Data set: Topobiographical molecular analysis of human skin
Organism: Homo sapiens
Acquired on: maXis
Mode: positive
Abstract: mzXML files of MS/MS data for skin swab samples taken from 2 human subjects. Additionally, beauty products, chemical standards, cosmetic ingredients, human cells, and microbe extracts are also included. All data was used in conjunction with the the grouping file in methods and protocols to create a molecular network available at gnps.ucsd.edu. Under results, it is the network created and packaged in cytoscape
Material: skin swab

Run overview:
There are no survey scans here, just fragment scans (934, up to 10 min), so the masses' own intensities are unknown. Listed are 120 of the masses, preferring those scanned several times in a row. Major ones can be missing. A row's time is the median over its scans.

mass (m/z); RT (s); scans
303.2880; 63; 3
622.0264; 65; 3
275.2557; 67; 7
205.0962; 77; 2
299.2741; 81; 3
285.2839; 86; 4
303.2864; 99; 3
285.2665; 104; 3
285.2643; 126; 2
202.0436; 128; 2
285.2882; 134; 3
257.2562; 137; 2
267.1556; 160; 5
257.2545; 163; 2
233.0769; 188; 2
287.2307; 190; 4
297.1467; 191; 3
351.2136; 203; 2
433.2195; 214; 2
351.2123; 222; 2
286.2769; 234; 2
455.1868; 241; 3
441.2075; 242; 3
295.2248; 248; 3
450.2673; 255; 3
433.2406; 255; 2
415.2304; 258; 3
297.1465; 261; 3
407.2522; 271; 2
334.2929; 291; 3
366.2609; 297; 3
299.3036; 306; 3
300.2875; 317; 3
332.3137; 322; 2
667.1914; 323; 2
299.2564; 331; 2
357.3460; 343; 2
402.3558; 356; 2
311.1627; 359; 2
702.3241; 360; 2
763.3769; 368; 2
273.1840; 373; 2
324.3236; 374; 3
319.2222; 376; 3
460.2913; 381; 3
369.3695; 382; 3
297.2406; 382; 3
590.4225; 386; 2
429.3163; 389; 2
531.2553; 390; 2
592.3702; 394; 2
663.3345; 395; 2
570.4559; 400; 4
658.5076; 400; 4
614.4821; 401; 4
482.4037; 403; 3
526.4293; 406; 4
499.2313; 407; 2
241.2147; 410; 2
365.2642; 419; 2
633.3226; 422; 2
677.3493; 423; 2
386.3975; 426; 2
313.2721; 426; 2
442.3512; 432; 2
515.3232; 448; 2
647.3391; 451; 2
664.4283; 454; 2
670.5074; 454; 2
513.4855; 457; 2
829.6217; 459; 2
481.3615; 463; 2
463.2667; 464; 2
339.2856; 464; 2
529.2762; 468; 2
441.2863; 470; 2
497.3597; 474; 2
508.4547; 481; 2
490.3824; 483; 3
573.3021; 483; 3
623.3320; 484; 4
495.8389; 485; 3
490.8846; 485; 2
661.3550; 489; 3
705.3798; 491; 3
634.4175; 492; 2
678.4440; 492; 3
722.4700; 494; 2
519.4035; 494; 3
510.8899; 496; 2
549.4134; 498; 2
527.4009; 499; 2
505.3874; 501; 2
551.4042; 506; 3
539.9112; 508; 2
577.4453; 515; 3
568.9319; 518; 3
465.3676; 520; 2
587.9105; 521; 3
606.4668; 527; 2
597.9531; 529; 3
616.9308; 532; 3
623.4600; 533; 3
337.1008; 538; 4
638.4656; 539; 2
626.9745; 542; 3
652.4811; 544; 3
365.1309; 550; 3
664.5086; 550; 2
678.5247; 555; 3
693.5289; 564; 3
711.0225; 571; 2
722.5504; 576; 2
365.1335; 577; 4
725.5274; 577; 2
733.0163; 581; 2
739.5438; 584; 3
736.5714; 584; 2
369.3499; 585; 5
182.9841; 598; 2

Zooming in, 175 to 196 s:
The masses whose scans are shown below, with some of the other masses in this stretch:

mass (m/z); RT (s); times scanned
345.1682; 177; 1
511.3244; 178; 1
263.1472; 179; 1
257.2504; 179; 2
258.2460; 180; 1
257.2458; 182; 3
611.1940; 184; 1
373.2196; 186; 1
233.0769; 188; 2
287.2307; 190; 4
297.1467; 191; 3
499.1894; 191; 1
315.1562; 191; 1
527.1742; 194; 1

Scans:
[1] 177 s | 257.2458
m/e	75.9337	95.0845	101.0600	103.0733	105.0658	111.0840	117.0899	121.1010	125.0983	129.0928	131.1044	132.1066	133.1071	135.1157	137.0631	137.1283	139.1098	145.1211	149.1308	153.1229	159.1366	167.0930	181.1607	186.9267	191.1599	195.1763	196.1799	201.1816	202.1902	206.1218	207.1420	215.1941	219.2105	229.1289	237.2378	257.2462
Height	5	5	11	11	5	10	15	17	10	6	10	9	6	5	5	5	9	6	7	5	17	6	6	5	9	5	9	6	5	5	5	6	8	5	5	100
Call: Likely formula C16H32O2 ([M+H]+, ion C16H33O2+).

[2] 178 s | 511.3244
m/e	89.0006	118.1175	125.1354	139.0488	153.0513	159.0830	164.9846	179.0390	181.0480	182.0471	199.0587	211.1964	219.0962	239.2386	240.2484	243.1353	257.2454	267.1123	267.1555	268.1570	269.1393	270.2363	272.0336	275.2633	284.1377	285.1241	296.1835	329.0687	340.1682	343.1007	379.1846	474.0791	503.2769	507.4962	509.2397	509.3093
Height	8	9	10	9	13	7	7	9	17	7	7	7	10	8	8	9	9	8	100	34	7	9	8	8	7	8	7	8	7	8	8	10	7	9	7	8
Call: Ion formula C26H48NaO8+; adduct and structure open. A better scan would help confirm this. Estimated probability 0.93.
Peaks:
153.0513 = C6H10NaO3+
219.0962 = C11H16NaO3+
257.2454 = C16H33O2+
269.1393 = C14H21O5+

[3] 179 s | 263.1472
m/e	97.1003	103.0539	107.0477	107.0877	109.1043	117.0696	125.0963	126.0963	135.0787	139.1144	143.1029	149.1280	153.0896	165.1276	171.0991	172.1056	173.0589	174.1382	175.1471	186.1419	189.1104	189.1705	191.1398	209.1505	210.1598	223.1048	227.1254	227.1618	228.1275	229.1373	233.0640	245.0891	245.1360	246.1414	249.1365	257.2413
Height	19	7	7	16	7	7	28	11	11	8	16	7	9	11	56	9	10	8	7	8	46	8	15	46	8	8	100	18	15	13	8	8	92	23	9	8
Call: Tentatively the lipid MG 9:1;O2 (C12H22O6, [M+H]+). Estimated probability 0.69.
Peaks:
97.1003 = C7H13+
103.0539 = C8H7+
107.0477 = C7H7O+
117.0696 = C9H9+
125.0963 = C8H13O+
135.0787 = C9H11O+
153.0896 = C9H13O2+
165.1276 = C11H17O+
171.0991 = C9H15O3+ (C3H8O3 lost)
189.1104 = C9H17O4+ (C3H6O2 lost)
227.1254 = C12H19O4+ (2 H2O lost)
245.1360 = C12H21O5+ (H2O lost)

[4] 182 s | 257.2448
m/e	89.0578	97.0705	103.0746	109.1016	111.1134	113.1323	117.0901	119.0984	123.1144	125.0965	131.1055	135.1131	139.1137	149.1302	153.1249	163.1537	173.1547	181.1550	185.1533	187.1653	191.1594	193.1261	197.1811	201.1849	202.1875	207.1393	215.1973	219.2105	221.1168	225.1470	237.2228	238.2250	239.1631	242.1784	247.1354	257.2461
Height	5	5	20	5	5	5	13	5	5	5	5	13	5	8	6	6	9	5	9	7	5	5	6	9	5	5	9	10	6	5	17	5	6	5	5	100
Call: Best ion formula, uncertain: C16H33O2+. A better scan would help confirm this.

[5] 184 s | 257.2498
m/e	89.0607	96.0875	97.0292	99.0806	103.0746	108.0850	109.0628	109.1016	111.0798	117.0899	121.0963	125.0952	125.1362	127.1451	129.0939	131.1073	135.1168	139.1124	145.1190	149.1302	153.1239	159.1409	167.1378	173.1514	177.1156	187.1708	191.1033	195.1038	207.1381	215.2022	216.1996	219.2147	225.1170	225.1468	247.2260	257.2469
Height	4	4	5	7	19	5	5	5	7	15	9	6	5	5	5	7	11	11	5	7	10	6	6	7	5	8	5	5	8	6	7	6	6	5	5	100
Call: Likely formula C16H32O2 ([M+H]+, ion C16H33O2+).

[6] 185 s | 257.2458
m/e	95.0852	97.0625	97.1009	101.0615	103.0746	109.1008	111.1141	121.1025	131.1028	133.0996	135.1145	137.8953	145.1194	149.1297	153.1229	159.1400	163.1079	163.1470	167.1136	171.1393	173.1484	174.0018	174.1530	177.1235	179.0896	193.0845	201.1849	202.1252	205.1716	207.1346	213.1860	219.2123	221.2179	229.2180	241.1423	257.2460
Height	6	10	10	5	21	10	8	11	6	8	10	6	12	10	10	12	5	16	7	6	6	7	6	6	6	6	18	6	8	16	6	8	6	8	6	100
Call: Best ion formula, uncertain: C16H33O2+.

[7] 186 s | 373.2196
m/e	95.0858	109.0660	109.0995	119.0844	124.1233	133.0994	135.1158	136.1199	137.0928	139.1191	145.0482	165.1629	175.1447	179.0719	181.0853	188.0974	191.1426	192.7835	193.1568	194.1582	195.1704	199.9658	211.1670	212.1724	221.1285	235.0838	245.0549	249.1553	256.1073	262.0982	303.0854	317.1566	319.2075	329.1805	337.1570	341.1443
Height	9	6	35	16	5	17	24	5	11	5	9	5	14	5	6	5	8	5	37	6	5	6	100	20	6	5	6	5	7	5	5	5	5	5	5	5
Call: [M+H]+ of C19H32O7; a weak lead is CC1=C(CCC(C)OC2OC(CO)C(O)C(O)C2O)C(C)(C)CC(=O)C1 or something close to it. Estimated probability 0.52. Likely class: Fatty Acyls.
Peaks:
95.0858 = C7H11+
109.0660 = C7H9O+
109.0995 = C8H13+
119.0844 = C9H11+
133.0994 = C10H13+
135.1158 = C10H15+
145.0482 = C6H9O4+
165.1629 = C12H21+
181.0853 = C10H13O3+
191.1426 = C13H19O+
193.1568 = C13H21O+
211.1670 = C13H23O2+
317.1566 = C15H25O7+ (C4H8 lost)
319.2075 = C16H31O6+ (C3H2O lost)

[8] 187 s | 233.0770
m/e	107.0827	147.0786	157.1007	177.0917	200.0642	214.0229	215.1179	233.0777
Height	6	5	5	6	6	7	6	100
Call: Best ion formula, uncertain: C11H14NaO4+. Another ion of the same compound would help confirm this.

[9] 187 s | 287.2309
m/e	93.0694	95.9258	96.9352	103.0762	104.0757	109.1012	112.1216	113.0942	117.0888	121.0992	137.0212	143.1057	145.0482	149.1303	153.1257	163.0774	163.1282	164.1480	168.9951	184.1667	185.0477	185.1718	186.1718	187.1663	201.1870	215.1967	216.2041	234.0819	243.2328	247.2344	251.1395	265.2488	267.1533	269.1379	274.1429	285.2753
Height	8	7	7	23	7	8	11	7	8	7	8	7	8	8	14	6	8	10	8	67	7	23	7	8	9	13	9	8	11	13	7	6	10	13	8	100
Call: Best ion formula, uncertain: C15H31N2O3+. A better scan would help confirm this.

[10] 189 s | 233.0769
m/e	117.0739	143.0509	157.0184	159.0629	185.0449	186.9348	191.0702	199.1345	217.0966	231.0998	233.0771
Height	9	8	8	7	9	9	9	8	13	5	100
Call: Ion formula C11H14NaO4+; adduct and structure open. Another ion of the same compound would help confirm this.

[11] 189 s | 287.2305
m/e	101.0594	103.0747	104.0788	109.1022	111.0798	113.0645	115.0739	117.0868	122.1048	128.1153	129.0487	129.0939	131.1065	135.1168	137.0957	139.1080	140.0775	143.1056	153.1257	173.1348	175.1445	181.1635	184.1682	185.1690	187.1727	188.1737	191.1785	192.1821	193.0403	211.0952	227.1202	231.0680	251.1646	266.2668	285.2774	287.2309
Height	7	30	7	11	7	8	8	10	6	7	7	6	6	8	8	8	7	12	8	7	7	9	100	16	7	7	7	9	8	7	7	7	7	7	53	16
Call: Best ion formula, uncertain: C15H31N2O3+. Estimated probability 0.75. Likely class: Carboxylic acids and derivatives. A better scan would help confirm this.
Peaks:
101.0594 = C5H9O2+
103.0747 = C5H11O2+
109.1022 = C8H13+
111.0798 = C7H11O+
115.0739 = C6H11O2+
131.1065 = C7H15O2+
135.1168 = C10H15+
137.0957 = C9H13O+
143.1056 = C8H15O2+
153.1257 = C10H17O+
175.1445 = C8H19N2O2+
184.1682 = C11H22NO+
191.1785 = C14H23+
287.2309 = C15H31N2O3+ precursor
Candidates for C15H30N2O3 [M+H]+, with the chance of each:
carboxymethyl-dimethyl-[3-(octanoylamino)propyl]azanium, CCCCCCCC(=O)NCCC[N+](C)(C)CC(=O)[O-]: 33%
not listed: 67%

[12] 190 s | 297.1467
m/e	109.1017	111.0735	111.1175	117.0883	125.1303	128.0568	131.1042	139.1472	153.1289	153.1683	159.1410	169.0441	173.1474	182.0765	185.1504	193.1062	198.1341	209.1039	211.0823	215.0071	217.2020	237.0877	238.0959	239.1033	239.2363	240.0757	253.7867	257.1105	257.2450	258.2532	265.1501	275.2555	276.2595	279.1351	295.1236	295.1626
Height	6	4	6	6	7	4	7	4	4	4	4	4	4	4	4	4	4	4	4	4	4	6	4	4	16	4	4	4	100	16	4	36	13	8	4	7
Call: Best ion formula, uncertain: C19H21O3+. A better scan would help confirm this. Some main peaks are unassigned, so the spectrum may be mixed.

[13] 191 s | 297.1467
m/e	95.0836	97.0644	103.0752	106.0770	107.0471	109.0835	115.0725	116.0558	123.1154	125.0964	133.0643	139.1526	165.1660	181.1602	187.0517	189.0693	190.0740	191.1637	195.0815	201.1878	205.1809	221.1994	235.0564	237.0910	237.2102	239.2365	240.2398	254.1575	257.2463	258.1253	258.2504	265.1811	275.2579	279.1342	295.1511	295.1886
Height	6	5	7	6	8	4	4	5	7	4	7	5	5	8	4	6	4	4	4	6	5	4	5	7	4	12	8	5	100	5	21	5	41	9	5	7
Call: Best ion formula, uncertain: C19H21O3+. A better scan would help confirm this. Some main peaks are unassigned, so the spectrum may be mixed.

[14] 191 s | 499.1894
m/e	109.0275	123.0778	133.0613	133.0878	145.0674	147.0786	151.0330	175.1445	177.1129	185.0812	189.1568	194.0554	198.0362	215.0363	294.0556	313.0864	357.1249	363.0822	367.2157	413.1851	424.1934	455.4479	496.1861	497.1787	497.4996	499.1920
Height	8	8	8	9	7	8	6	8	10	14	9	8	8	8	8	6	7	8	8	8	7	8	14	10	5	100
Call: Best ion formula, uncertain: C25H32NaO9+. Another ion of the same compound would help confirm this.

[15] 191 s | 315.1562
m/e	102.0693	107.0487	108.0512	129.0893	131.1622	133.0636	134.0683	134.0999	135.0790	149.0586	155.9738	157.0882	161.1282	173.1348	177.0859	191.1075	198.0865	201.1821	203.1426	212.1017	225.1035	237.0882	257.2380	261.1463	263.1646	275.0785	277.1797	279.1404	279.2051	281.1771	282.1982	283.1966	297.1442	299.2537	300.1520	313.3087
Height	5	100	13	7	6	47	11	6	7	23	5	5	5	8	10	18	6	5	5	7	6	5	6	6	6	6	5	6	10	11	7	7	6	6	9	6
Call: Best ion formula, uncertain: C19H23O4+. Estimated probability 0.79.
Peaks:
107.0487 = C7H7O+
129.0893 = C7H13O2+
133.0636 = C9H9O+
135.0790 = C9H11O+
149.0586 = C9H9O2+
191.1075 = C12H15O2+
203.1426 = C14H19O+
237.0882 = C16H13O2+
261.1463 = C16H21O3+ (C3H2O lost)
297.1442 = C19H21O3+ (H2O lost)

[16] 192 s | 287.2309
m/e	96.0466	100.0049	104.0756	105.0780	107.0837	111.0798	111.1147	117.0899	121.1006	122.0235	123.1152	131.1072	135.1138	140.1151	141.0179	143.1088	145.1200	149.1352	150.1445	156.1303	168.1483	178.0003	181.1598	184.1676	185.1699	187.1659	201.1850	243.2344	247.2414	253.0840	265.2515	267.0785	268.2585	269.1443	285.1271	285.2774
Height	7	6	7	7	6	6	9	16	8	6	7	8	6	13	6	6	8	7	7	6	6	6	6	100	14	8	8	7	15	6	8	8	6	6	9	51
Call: Best ion formula, uncertain: C15H31N2O3+. Estimated probability 0.76. Likely class: Carboxylic acids and derivatives. A better scan would help confirm this.
Peaks:
107.0837 = C8H11+
111.0798 = C7H11O+
111.1147 = C8H15+
117.0899 = C6H13O2+
121.1006 = C9H13+
123.1152 = C9H15+
131.1072 = C7H15O2+
135.1138 = C5H15N2O2+
145.1200 = C8H17O2+
181.1598 = C12H21O+
184.1676 = C11H22NO+
201.1850 = C12H25O2+ (C3H6N2O lost)
Candidates for C15H30N2O3 [M+H]+, with the chance of each:
carboxymethyl-dimethyl-[3-(octanoylamino)propyl]azanium, CCCCCCCC(=O)NCCC[N+](C)(C)CC(=O)[O-]: 33%
not listed: 67%

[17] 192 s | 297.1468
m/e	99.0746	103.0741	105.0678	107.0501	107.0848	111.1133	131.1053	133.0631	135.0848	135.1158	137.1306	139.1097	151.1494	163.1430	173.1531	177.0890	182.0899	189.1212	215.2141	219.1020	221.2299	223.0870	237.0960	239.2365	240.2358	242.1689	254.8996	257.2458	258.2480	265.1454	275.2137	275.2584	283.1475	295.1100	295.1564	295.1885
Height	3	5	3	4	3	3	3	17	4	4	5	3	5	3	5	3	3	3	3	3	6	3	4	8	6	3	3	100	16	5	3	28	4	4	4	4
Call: Best ion formula, uncertain: C19H21O3+. A better scan would help confirm this. Some main peaks are unassigned, so the spectrum may be mixed.

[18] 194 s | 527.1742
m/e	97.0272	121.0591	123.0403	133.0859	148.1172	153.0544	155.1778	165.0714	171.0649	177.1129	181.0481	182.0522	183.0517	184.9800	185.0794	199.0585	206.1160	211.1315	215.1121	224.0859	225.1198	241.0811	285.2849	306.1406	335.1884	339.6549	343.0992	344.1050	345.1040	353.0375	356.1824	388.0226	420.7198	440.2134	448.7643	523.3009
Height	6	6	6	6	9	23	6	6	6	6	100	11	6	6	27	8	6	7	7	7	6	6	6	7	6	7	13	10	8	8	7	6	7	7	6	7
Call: Best ion formula, uncertain: C24H31O13+. Estimated probability 0.78.
Peaks:
97.0272 = C5H5O2+
133.0859 = C6H13O3+
153.0544 = C8H9O3+
155.1778 = C11H23+
171.0649 = C8H11O4+
177.1129 = C8H17O4+
181.0481 = C9H9O4+
185.0794 = C9H13O4+
199.0585 = C9H11O5+
211.1315 = C12H19O3+
343.0992 = C15H19O9+
345.1040 = C11H21O12+
Candidates for C24H30O13 [M+H]+, with the chance of each:
COc1cc(C(=O)OCC2OC(Oc3cc(OC)c(OC)c(OC)c3)C(O)C(O)C2O)cc(OC)c1O: 17%
not listed: 83%

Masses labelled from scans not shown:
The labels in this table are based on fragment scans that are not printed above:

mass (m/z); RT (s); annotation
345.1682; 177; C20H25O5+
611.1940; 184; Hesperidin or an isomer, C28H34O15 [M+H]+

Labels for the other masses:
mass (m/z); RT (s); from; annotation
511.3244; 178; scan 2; probably C26H48NaO8+
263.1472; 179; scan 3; tentatively MG 9:1;O2, C12H22O6 [M+H]+
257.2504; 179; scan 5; probably C16H32O2 [M+H]+
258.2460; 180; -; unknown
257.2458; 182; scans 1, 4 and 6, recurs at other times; probably C16H32O2 [M+H]+ (perhaps background, or a peak's tail)
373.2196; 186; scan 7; tentatively CC1=C(CCC(C)OC2OC(CO)C(O)C(O)C2O)C(C)(C)CC(=O)C1 or an isomer, C19H32O7 [M+H]+
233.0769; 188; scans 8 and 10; tentatively C11H14NaO4+
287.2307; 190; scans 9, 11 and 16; tentatively C15H31N2O3+
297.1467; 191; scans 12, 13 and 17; tentatively C19H21O3+ (the spectrum may be mixed)
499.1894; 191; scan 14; tentatively C25H32NaO9+
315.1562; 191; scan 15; tentatively C19H23O4+
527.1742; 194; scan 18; tentatively C24H31O13+